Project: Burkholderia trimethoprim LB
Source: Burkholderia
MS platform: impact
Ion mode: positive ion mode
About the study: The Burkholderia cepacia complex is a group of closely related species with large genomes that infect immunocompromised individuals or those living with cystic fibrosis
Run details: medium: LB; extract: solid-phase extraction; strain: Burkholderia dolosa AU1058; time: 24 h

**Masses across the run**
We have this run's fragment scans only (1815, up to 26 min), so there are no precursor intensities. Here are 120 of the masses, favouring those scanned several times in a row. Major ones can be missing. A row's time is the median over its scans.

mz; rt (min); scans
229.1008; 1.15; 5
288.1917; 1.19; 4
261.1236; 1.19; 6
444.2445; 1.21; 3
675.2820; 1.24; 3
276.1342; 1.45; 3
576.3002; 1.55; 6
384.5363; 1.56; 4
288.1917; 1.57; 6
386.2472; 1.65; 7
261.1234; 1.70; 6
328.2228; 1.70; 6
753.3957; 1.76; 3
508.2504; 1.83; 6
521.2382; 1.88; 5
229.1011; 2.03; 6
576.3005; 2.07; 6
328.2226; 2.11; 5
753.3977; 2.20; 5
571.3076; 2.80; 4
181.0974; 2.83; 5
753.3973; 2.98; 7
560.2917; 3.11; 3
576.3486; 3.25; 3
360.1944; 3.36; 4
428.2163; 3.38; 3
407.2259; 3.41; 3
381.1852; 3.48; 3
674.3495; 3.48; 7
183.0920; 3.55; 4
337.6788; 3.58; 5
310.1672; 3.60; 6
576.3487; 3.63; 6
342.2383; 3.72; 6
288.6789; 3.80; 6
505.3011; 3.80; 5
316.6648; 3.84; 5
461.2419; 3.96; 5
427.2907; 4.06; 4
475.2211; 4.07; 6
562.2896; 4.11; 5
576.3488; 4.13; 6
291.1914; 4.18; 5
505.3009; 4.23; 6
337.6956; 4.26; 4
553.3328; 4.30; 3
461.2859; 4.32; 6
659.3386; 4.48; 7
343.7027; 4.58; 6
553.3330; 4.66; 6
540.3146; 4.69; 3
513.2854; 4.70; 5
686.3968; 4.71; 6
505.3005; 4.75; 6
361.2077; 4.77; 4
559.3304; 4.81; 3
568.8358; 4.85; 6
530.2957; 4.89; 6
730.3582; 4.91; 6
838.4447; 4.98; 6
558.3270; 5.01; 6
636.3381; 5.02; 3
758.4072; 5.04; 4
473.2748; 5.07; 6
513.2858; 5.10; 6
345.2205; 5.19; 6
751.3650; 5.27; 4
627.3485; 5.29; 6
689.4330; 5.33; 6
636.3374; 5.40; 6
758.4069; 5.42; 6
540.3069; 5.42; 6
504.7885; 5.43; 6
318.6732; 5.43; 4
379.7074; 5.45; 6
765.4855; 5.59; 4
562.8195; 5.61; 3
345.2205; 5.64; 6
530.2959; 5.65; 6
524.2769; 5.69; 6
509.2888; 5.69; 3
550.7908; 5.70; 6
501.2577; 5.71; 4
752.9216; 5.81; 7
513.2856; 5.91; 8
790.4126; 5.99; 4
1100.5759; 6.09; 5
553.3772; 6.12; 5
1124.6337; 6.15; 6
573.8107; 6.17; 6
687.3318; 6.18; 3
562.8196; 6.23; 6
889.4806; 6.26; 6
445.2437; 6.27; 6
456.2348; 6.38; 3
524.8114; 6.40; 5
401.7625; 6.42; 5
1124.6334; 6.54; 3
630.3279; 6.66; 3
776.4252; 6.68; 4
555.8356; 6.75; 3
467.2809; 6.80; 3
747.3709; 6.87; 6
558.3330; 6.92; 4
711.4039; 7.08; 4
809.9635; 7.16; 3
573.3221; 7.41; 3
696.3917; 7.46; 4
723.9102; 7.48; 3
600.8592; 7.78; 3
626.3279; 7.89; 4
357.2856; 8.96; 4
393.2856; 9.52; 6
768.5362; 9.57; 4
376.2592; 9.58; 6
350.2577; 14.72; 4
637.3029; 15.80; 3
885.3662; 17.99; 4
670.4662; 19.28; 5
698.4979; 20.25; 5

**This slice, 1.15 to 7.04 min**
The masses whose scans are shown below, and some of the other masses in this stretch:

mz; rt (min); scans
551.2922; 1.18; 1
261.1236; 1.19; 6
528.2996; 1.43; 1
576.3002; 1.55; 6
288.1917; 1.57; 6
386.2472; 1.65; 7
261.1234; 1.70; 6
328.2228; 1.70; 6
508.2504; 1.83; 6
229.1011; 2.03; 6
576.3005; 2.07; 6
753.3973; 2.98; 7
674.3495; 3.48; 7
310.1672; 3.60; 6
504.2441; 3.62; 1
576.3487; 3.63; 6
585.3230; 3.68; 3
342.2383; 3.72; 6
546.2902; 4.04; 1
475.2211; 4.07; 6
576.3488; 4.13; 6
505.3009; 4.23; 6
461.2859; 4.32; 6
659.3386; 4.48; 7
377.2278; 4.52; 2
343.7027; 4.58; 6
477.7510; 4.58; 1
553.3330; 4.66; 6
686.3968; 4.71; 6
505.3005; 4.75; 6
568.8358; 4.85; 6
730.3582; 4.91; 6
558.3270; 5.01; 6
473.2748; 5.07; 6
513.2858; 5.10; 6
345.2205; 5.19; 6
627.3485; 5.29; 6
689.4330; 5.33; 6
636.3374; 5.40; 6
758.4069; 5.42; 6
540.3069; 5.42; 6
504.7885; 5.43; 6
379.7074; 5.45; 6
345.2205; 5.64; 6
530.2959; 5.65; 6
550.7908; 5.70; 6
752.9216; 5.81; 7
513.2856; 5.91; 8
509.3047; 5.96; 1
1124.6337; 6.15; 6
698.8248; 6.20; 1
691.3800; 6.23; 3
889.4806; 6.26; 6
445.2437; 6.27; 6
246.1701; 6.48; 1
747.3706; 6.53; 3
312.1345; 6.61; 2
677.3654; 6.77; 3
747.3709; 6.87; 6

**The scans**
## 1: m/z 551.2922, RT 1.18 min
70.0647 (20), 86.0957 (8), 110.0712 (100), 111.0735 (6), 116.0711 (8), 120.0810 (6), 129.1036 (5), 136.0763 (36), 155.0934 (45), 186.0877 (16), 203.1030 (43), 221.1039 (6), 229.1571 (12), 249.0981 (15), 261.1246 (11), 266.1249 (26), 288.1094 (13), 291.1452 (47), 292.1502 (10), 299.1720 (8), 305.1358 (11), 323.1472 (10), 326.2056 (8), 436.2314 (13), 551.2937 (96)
Likely formula C24H38N8O7 ([M+H]+, ion C24H39N8O7+). Class: Polypeptides.
Ranked candidates for C24H38N8O7 [M+H]+: CC(C)CC(NC(=O)CNC(=O)C(CCC(N)=O)NC(=O)C(N)Cc1cnc[nH]1)C(=O)N1CCCC1C(=O)O (in silico) (0.08) | CCC(C)C(NC(=O)CNC(=O)C(CCC(N)=O)NC(=O)C(N)Cc1cnc[nH]1)C(=O)N1CCCC1C(=O)O (in silico) (0.07) | not listed (0.85)
Annotated peaks: 70.0647: C4H8N+ | 86.0957: C5H12N+ | 110.0712: C5H8N3+ | 116.0711: C5H10NO2+ | 136.0763: C8H10NO+ | 155.0934: C6H11N4O+ | 186.0877: C7H12N3O3+ | 203.1030: C8H15N2O4+ | 221.1039: C10H13N4O2+ | 261.1246: C14H17N2O3+ | 299.1720: C13H23N4O4+ | 323.1472: C13H19N6O4+ | 436.2314: C19H30N7O5+ | 551.2937: C24H39N8O7+ precursor

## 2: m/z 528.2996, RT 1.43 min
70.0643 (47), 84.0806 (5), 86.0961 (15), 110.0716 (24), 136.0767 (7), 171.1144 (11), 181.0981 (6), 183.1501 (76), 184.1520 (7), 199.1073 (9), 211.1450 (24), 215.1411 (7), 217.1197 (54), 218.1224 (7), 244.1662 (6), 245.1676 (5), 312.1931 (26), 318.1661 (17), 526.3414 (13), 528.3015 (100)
Likely formula C24H41N5O8 ([M+H]+, ion C24H42N5O8+). Class: Polypeptides.
Ranked candidates for C24H41N5O8 [M+H]+: CCC(C)C(NC(=O)C1CCCN1)C(=O)NC(C(=O)N1CCCC1C(=O)NC(C(=O)O)C(C)O)C(C)O (in silico) (0.07) | CC(C)CC(NC(=O)C1CCCN1)C(=O)NC(C(=O)N1CCCC1C(=O)NC(C(=O)O)C(C)O)C(C)O (in silico) (0.03) | not listed (0.90)
Annotated peaks: 84.0806: C5H10N+ | 86.0961: C5H12N+ | 110.0716: C5H8N3+ | 136.0767: C8H10NO+ | 181.0981: C9H13N2O2+ | 199.1073: C9H15N2O3+ | 211.1450: C11H19N2O2+ | 217.1197: C9H17N2O4+ | 244.1662: C11H22N3O3+ | 312.1931: C15H26N3O4+ | 318.1661: C13H24N3O6+ | 528.3015: C24H42N5O8+ precursor

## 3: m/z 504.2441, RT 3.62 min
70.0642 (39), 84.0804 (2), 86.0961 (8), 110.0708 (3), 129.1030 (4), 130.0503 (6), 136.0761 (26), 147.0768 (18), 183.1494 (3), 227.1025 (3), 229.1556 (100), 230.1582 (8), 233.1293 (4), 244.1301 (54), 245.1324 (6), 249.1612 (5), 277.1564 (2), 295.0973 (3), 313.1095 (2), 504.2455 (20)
Ion formula C24H34N5O7+; adduct and structure open. Class: Polypeptides.
Annotated peaks: 86.0961: C5H12N+ | 129.1030: C6H13N2O+ | 130.0503: C5H8NO3+ | 136.0761: C8H10NO+ | 147.0768: C5H11N2O3+ | 233.1293: C13H17N2O2+ | 244.1301: C10H18N3O4+ | 249.1612: C14H21N2O2+ | 504.2455: C24H34N5O7+ precursor

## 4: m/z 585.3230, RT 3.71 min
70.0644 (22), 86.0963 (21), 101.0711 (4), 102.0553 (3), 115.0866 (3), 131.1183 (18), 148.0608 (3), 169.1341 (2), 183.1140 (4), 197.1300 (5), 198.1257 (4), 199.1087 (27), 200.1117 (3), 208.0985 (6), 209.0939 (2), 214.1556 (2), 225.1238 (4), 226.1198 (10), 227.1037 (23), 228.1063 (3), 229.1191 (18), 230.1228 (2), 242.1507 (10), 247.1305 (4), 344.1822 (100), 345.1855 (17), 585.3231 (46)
Likely formula C26H44N6O9 ([M+H]+, ion C26H45N6O9+). Class: Carboxylic acids and derivatives.
Ranked candidates for C26H44N6O9 [M+H]+: CC(C)CC(N)C(=O)NC(CCC(N)=O)C(=O)N1CCCC1C(=O)NC(CCC(=O)O)C(=O)NC(C(=O)O)C(C)C (in silico) (0.10) | not listed (0.90)
Annotated peaks: 70.0644: C4H8N+ | 86.0963: C5H12N+ | 131.1183: C6H15N2O+ | 199.1087: C9H15N2O3+ | 226.1198: C10H16N3O3+ | 242.1507: C11H20N3O3+ | 344.1822: C15H26N3O6+ | 585.3231: C26H45N6O9+ precursor

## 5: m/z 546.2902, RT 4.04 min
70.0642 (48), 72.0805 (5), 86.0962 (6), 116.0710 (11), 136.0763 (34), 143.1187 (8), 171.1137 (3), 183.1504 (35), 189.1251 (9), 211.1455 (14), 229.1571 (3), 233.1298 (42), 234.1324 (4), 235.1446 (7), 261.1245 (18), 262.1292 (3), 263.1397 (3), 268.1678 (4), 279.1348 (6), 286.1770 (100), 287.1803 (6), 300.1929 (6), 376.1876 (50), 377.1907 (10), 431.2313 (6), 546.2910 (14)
Likely formula C27H39N5O7 ([M+H]+, ion C27H40N5O7+). Class: Polypeptides.
Annotated peaks: 72.0805: C4H10N+ | 86.0962: C5H12N+ | 116.0710: C5H10NO2+ | 136.0763: C8H10NO+ | 143.1187: C7H15N2O+ | 211.1455: C11H19N2O2+ | 233.1298: C13H17N2O2+ | 235.1446: C13H19N2O2+ | 261.1245: C14H17N2O3+ | 279.1348: C14H19N2O4+ | 286.1770: C13H24N3O4+ | 300.1929: C14H26N3O4+ | 376.1876: C19H26N3O5+ | 546.2910: C27H40N5O7+ precursor

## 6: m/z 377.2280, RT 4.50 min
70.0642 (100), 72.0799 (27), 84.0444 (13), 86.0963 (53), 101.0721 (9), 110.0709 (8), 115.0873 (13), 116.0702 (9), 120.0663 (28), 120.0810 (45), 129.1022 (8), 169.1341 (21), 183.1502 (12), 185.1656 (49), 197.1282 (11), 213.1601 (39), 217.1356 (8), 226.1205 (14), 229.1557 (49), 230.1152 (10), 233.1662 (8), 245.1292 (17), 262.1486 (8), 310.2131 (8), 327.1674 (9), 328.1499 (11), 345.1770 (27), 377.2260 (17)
By mass alone: 169.1341 C9H17N2O+, 116.0702 C5H10NO2+, 115.0873 C5H11N2O+, 110.0709 C5H8N3+, 86.0963 C5H12N+, 84.0444 C4H6NO+. Possible markers: 86.0963 (leucine or isoleucine immonium). Formula: undetermined. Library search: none.

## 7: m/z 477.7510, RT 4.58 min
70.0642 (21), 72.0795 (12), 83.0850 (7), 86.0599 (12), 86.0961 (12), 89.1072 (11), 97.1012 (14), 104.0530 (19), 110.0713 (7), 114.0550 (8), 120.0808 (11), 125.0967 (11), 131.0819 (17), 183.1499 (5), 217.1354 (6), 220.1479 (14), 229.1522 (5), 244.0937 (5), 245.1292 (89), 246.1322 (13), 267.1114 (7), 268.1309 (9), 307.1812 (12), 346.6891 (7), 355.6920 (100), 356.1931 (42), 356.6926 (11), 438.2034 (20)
By mass alone: 131.0819 C5H11N2O2+, 125.0967 C8H13O+, 114.0550 C5H8NO2+, 110.0713 C5H8N3+, 97.1012 C7H13+, 89.1072 C4H13N2+, 86.0961 C5H12N+, 86.0599 C4H8NO+, 83.0850 C6H11+. Formula: undetermined. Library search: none.

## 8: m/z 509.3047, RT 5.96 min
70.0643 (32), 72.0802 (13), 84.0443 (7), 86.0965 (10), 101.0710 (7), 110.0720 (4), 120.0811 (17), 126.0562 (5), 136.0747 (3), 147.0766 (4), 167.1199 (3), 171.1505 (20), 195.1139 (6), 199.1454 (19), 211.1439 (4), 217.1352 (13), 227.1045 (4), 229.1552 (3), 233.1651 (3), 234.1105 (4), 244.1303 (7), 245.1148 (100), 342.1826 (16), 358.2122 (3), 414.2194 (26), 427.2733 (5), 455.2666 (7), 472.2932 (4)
By mass alone: 101.0710 C4H9N2O+, 86.0965 C5H12N+, 84.0443 C4H6NO+, 72.0802 C4H10N+. Formula: undetermined. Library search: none.

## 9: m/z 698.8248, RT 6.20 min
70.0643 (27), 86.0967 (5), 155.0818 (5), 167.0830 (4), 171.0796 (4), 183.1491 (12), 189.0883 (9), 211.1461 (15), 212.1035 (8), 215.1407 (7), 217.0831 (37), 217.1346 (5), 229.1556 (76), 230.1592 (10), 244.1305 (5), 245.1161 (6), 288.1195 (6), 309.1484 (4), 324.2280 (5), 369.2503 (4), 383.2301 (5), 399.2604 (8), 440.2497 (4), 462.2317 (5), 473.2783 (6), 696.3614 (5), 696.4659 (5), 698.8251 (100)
By mass alone: 155.0818 C7H11N2O2+, 86.0967 C5H12N+. Formula: undetermined. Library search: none.

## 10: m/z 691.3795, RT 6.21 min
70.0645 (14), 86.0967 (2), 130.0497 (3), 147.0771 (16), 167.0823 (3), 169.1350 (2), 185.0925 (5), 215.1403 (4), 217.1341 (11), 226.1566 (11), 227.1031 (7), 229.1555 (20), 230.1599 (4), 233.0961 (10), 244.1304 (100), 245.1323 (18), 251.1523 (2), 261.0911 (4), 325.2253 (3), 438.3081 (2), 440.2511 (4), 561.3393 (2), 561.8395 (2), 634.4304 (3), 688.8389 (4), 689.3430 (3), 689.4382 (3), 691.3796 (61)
By mass alone: 147.0771 C5H11N2O3+. Tentative formulas, best first: C36H55N2O11+, score 0.11. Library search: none.

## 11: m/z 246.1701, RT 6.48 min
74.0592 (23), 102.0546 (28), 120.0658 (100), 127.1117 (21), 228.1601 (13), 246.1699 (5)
Ion formula C12H24NO4+; adduct and structure open. Class: Carboxylic acids and derivatives.
Annotated peaks: 102.0546: C4H8NO2+ | 127.1117: C8H15O+ | 228.1601: C12H22NO3+ loss of H2O | 246.1699: C12H24NO4+ precursor

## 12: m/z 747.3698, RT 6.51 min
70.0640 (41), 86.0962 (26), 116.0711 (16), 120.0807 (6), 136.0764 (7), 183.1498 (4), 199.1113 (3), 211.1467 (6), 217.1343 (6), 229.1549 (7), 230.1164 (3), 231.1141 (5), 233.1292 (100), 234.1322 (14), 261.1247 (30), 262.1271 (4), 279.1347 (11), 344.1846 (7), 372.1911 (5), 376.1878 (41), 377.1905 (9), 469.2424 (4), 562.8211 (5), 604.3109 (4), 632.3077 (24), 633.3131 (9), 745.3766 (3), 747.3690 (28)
Likely formula C39H50N6O9 ([M+H]+, ion C39H51N6O9+). Class: Polypeptides.
Ranked candidates for C39H50N6O9 [M+H]+: CC(C)CC(NC(=O)C(Cc1ccccc1)NC(=O)C1CCC(=O)N1)C(=O)N1CCCC1C(=O)NC(Cc1ccc(O)cc1)C(=O)N1CCCC1C(=O)O (in silico) (0.16) | not listed (0.84)
Annotated peaks: 86.0962: C5H12N+ | 116.0711: C5H10NO2+ | 136.0764: C8H10NO+ | 217.1343: C13H17N2O+ | 231.1141: C13H15N2O2+ | 233.1292: C13H17N2O2+ | 261.1247: C14H17N2O3+ | 376.1878: C19H26N3O5+ | 632.3077: C34H42N5O7+ | 747.3690: C39H51N6O9+ precursor

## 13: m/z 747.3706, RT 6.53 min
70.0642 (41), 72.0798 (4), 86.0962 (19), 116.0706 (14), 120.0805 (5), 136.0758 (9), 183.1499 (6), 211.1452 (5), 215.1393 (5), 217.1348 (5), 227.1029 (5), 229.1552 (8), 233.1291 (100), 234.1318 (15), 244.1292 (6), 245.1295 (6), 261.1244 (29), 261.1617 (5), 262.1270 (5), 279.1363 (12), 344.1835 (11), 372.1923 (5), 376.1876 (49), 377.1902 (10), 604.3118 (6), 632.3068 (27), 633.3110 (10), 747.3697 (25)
Likely formula C39H50N6O9 ([M+H]+, ion C39H51N6O9+). Class: Polypeptides.
Ranked candidates for C39H50N6O9 [M+H]+: CC(C)CC(NC(=O)C(Cc1ccccc1)NC(=O)C1CCC(=O)N1)C(=O)N1CCCC1C(=O)NC(Cc1ccc(O)cc1)C(=O)N1CCCC1C(=O)O (in silico) (0.16) | not listed (0.84)
Annotated peaks: 86.0962: C5H12N+ | 116.0706: C5H10NO2+ | 136.0758: C8H10NO+ | 211.1452: C11H19N2O2+ | 215.1393: C10H19N2O3+ | 217.1348: C13H17N2O+ | 227.1029: C10H15N2O4+ | 233.1291: C13H17N2O2+ | 244.1292: C10H18N3O4+ | 245.1295: C14H17N2O2+ | 261.1244: C14H17N2O3+ | 279.1363: C15H15N6+ | 372.1923: C20H26N3O4+ | 376.1876: C19H26N3O5+ | 632.3068: C34H42N5O7+ | 747.3697: C39H51N6O9+ precursor

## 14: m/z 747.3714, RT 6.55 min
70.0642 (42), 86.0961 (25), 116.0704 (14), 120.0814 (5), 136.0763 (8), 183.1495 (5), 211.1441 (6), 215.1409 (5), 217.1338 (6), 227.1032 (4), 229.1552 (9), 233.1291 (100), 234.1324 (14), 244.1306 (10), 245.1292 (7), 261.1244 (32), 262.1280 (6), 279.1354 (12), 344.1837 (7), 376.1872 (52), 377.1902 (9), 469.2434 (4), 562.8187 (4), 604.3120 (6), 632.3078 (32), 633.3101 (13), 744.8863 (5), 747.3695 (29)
Likely formula C39H50N6O9 ([M+H]+, ion C39H51N6O9+). Class: Polypeptides.
Ranked candidates for C39H50N6O9 [M+H]+: CC(C)CC(NC(=O)C(Cc1ccccc1)NC(=O)C1CCC(=O)N1)C(=O)N1CCCC1C(=O)NC(Cc1ccc(O)cc1)C(=O)N1CCCC1C(=O)O (in silico) (0.16) | not listed (0.84)
Annotated peaks: 86.0961: C5H12N+ | 116.0704: C5H10NO2+ | 136.0763: C8H10NO+ | 211.1441: C11H19N2O2+ | 217.1338: C13H17N2O+ | 233.1291: C13H17N2O2+ | 244.1306: C10H18N3O4+ | 245.1292: C14H17N2O2+ | 261.1244: C14H17N2O3+ | 376.1872: C19H26N3O5+ | 632.3078: C34H42N5O7+ | 747.3695: C39H51N6O9+ precursor

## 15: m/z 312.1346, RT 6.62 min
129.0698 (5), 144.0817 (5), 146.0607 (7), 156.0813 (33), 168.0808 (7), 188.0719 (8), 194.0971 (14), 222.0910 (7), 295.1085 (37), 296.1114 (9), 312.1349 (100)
Ion formula C17H18N3O3+; adduct and structure open.
Annotated peaks: 129.0698: C10H9+ | 144.0817: C10H10N+ | 146.0607: C9H8NO+ | 156.0813: C11H10N+ | 168.0808: C12H10N+ | 188.0719: C11H10NO2+ | 194.0971: C14H12N+ | 222.0910: C15H12NO+ loss of C2H6N2O2 | 295.1085: C17H15N2O3+ loss of NH3 | 312.1349: C17H18N3O3+ precursor

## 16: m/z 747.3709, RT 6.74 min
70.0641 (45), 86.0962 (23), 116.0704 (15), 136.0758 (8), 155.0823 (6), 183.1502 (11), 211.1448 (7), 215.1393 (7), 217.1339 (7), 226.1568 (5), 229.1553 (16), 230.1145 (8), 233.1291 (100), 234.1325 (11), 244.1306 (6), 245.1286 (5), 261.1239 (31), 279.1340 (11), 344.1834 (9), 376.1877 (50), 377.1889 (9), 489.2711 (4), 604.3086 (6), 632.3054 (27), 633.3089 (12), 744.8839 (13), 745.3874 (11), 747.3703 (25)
Likely formula C39H50N6O9 ([M+H]+, ion C39H51N6O9+). Class: Polypeptides.
Ranked candidates for C39H50N6O9 [M+H]+: CC(C)CC(NC(=O)C(Cc1ccccc1)NC(=O)C1CCC(=O)N1)C(=O)N1CCCC1C(=O)NC(Cc1ccc(O)cc1)C(=O)N1CCCC1C(=O)O (in silico) (0.16) | not listed (0.84)
Annotated peaks: 86.0962: C5H12N+ | 116.0704: C5H10NO2+ | 136.0758: C8H10NO+ | 155.0823: C7H11N2O2+ | 211.1448: C11H19N2O2+ | 215.1393: C10H19N2O3+ | 217.1339: C13H17N2O+ | 230.1145: C9H16N3O4+ | 233.1291: C13H17N2O2+ | 244.1306: C10H18N3O4+ | 245.1286: C14H17N2O2+ | 261.1239: C14H17N2O3+ | 279.1340: C14H19N2O4+ | 344.1834: C15H26N3O6+ | 376.1877: C19H26N3O5+ | 489.2711: C25H37N4O6+ | 747.3703: C39H51N6O9+ precursor

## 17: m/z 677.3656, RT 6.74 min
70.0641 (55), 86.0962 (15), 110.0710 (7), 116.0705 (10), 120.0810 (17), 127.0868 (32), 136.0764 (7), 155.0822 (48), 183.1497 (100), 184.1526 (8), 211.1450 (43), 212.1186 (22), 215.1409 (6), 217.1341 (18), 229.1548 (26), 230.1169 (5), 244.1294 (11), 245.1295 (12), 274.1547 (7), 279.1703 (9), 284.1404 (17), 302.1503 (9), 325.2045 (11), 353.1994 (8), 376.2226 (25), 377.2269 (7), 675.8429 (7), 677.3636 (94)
Likely formula C36H48N6O7 ([M+H]+, ion C36H49N6O7+). Class: Polypeptides.
Ranked candidates for C36H48N6O7 [M+H]+: CC(C)CC(NC(=O)C1CCCN1C(=O)C(Cc1ccccc1)NC(=O)C1CCCN1C(=O)CN)C(=O)NC(Cc1ccccc1)C(=O)O (in silico) (0.11) | CCC(C)C(NC(=O)C1CCCN1C(=O)C(Cc1ccccc1)NC(=O)C1CCCN1C(=O)CN)C(=O)NC(Cc1ccccc1)C(=O)O (in silico) (0.05) | not listed (0.84)
Annotated peaks: 86.0962: C5H12N+ | 110.0710: C5H8N3+ | 116.0705: C5H10NO2+ | 127.0868: C6H11N2O+ | 136.0764: C8H10NO+ | 155.0822: C7H11N2O2+ | 211.1450: C11H19N2O2+ | 212.1186: C13H14N3+ | 217.1341: C13H17N2O+ | 244.1294: C10H18N3O4+ | 245.1295: C14H17N2O2+ | 274.1547: C15H20N3O2+ | 279.1703: C15H23N2O3+ | 284.1404: C16H18N3O2+ | 302.1503: C16H20N3O3+ | 677.3636: C36H49N6O7+ precursor

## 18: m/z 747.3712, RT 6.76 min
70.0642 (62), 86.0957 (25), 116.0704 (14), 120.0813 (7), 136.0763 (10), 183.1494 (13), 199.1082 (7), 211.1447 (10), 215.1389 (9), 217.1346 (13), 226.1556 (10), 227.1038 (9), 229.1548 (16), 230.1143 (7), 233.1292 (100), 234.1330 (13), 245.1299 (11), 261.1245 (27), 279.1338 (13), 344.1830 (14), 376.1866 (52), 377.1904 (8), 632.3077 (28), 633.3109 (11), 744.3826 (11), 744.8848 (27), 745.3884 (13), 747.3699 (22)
Likely formula C39H50N6O9 ([M+H]+, ion C39H51N6O9+). Class: Polypeptides.
Ranked candidates for C39H50N6O9 [M+H]+: CC(C)CC(NC(=O)C(Cc1ccccc1)NC(=O)C1CCC(=O)N1)C(=O)N1CCCC1C(=O)NC(Cc1ccc(O)cc1)C(=O)N1CCCC1C(=O)O (in silico) (0.16) | not listed (0.84)
Annotated peaks: 86.0957: C5H12N+ | 116.0704: C5H10NO2+ | 136.0763: C8H10NO+ | 199.1082: C9H15N2O3+ | 211.1447: C11H19N2O2+ | 215.1389: C10H19N2O3+ | 217.1346: C13H17N2O+ | 226.1556: C11H20N3O2+ | 230.1143: C9H16N3O4+ | 233.1292: C13H17N2O2+ | 245.1299: C14H17N2O2+ | 261.1245: C14H17N2O3+ | 279.1338: C14H19N2O4+ | 344.1830: C15H26N3O6+ | 376.1866: C19H26N3O5+ | 632.3077: C34H42N5O7+ | 747.3699: C39H51N6O9+ precursor

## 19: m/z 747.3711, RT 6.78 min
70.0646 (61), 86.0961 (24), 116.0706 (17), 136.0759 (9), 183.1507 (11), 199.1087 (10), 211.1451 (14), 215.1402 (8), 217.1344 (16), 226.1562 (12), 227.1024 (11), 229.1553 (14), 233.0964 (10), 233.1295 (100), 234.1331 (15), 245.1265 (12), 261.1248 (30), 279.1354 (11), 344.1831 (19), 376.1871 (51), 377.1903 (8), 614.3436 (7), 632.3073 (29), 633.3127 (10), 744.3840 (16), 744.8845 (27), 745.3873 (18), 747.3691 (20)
Likely formula C39H50N6O9 ([M+H]+, ion C39H51N6O9+). Class: Polypeptides.
Ranked candidates for C39H50N6O9 [M+H]+: CC(C)CC(NC(=O)C(Cc1ccccc1)NC(=O)C1CCC(=O)N1)C(=O)N1CCCC1C(=O)NC(Cc1ccc(O)cc1)C(=O)N1CCCC1C(=O)O (in silico) (0.16) | not listed (0.84)
Annotated peaks: 70.0646: C4H8N+ | 86.0961: C5H12N+ | 116.0706: C5H10NO2+ | 136.0759: C8H10NO+ | 199.1087: C9H15N2O3+ | 211.1451: C11H19N2O2+ | 215.1402: C10H19N2O3+ | 217.1344: C13H17N2O+ | 226.1562: C11H20N3O2+ | 227.1024: C10H15N2O4+ | 233.0964: C17H13O+ | 233.1295: C13H17N2O2+ | 261.1248: C14H17N2O3+ | 344.1831: C15H26N3O6+ | 376.1871: C19H26N3O5+ | 614.3436: C33H48N3O8+ | 632.3073: C34H42N5O7+ | 747.3691: C39H51N6O9+ precursor

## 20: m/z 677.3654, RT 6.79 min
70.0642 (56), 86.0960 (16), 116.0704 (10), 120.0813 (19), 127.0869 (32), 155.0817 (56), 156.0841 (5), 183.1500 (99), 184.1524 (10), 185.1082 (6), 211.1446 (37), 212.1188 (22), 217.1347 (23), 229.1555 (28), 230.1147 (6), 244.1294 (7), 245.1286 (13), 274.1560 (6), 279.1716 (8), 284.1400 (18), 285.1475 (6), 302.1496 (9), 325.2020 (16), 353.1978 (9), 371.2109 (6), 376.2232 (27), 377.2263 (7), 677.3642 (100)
Likely formula C36H48N6O7 ([M+H]+, ion C36H49N6O7+). Class: Polypeptides.
Ranked candidates for C36H48N6O7 [M+H]+: CC(C)CC(NC(=O)C1CCCN1C(=O)C(Cc1ccccc1)NC(=O)C1CCCN1C(=O)CN)C(=O)NC(Cc1ccccc1)C(=O)O (in silico) (0.11) | CCC(C)C(NC(=O)C1CCCN1C(=O)C(Cc1ccccc1)NC(=O)C1CCCN1C(=O)CN)C(=O)NC(Cc1ccccc1)C(=O)O (in silico) (0.05) | not listed (0.84)
Annotated peaks: 86.0960: C5H12N+ | 116.0704: C5H10NO2+ | 127.0869: C6H11N2O+ | 155.0817: C7H11N2O2+ | 185.1082: C12H13N2+ | 211.1446: C11H19N2O2+ | 212.1188: C13H14N3+ | 217.1347: C13H17N2O+ | 230.1147: C9H16N3O4+ | 244.1294: C10H18N3O4+ | 245.1286: C14H17N2O2+ | 274.1560: C15H20N3O2+ | 279.1716: C15H23N2O3+ | 284.1400: C16H18N3O2+ | 376.2232: C20H30N3O4+ | 677.3642: C36H49N6O7+ precursor

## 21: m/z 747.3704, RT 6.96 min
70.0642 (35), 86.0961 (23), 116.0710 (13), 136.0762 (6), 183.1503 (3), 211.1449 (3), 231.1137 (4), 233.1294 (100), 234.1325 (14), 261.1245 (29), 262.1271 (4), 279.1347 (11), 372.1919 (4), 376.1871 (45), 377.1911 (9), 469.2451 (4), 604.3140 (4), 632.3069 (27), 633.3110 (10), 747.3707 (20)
Likely formula C39H50N6O9 ([M+H]+, ion C39H51N6O9+). Class: Polypeptides.
Ranked candidates for C39H50N6O9 [M+H]+: CC(C)CC(NC(=O)C(Cc1ccccc1)NC(=O)C1CCC(=O)N1)C(=O)N1CCCC1C(=O)NC(Cc1ccc(O)cc1)C(=O)N1CCCC1C(=O)O (in silico) (0.16) | not listed (0.84)
Annotated peaks: 86.0961: C5H12N+ | 116.0710: C5H10NO2+ | 136.0762: C8H10NO+ | 233.1294: C13H17N2O2+ | 261.1245: C14H17N2O3+ | 372.1919: C20H26N3O4+ | 376.1871: C19H26N3O5+ | 604.3140: C33H42N5O6+ | 632.3069: C34H42N5O7+ | 747.3707: C39H51N6O9+ precursor

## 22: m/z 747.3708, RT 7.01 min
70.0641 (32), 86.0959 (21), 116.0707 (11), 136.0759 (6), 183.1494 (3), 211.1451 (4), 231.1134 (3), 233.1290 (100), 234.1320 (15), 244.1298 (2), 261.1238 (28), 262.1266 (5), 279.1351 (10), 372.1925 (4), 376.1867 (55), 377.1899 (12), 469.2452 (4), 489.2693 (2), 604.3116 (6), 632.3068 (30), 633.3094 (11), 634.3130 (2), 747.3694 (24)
Likely formula C39H50N6O9 ([M+H]+, ion C39H51N6O9+). Class: Polypeptides.
Ranked candidates for C39H50N6O9 [M+H]+: CC(C)CC(NC(=O)C(Cc1ccccc1)NC(=O)C1CCC(=O)N1)C(=O)N1CCCC1C(=O)NC(Cc1ccc(O)cc1)C(=O)N1CCCC1C(=O)O (in silico) (0.16) | not listed (0.84)
Annotated peaks: 86.0959: C5H12N+ | 116.0707: C5H10NO2+ | 136.0759: C8H10NO+ | 233.1290: C13H17N2O2+ | 261.1238: C14H17N2O3+ | 372.1925: C20H26N3O4+ | 376.1867: C19H26N3O5+ | 632.3068: C34H42N5O7+ | 747.3694: C39H51N6O9+ precursor

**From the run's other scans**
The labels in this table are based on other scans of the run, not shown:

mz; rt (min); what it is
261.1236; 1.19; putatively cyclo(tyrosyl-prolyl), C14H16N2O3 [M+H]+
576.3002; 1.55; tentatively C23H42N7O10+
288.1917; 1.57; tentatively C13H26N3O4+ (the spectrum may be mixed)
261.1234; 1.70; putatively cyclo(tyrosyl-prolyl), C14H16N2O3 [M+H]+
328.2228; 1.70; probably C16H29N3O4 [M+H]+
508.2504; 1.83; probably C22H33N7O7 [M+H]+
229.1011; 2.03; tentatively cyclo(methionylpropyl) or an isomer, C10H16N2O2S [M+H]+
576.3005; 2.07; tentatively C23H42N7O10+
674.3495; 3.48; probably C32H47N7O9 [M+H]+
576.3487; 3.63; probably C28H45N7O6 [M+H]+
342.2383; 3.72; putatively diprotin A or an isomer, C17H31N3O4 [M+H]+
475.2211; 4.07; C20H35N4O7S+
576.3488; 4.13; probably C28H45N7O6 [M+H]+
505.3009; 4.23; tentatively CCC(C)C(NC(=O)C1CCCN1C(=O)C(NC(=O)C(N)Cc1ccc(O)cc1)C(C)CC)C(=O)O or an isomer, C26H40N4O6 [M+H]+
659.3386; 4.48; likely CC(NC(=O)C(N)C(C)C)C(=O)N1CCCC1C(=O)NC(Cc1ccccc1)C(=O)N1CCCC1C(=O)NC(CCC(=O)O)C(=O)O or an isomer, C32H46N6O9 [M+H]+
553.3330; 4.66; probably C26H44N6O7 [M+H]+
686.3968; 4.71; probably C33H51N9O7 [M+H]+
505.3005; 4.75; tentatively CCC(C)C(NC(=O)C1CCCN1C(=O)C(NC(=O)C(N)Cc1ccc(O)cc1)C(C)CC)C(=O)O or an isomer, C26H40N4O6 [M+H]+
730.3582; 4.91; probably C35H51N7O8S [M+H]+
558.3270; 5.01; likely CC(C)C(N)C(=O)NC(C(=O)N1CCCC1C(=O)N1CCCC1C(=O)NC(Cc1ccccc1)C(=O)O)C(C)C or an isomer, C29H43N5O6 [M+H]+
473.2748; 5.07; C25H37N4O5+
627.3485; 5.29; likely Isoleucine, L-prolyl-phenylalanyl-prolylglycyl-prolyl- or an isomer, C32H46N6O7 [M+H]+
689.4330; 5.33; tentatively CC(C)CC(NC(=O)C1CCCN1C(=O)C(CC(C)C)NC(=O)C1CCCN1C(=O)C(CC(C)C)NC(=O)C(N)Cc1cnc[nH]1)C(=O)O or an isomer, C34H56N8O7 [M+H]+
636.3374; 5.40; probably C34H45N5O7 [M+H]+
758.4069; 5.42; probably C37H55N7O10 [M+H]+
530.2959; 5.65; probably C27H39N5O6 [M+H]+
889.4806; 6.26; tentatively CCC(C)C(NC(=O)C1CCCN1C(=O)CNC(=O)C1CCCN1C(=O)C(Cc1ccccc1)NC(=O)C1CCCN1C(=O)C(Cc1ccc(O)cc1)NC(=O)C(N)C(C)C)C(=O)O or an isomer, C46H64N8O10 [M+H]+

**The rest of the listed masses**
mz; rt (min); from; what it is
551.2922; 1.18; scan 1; probably C24H38N8O7 [M+H]+
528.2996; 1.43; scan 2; probably C24H41N5O8 [M+H]+
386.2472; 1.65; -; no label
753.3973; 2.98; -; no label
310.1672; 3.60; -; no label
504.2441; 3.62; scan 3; C24H34N5O7+
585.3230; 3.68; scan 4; probably C26H44N6O9 [M+H]+
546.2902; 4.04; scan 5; probably C27H39N5O7 [M+H]+
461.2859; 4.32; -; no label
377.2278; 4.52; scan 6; no label
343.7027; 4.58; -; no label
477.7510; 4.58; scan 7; no label
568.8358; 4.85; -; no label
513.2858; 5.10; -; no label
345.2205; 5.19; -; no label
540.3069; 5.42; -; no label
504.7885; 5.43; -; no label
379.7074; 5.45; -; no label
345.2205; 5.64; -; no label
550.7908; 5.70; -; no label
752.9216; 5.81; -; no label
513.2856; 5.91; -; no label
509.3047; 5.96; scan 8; no label
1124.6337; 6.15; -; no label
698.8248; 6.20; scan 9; no label
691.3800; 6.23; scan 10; no label
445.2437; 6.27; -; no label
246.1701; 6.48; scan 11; C12H24NO4+
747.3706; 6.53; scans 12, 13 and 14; probably C39H50N6O9 [M+H]+
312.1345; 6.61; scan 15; C17H18N3O3+
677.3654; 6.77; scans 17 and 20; probably C36H48N6O7 [M+H]+
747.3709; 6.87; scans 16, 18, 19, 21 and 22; probably C39H50N6O9 [M+H]+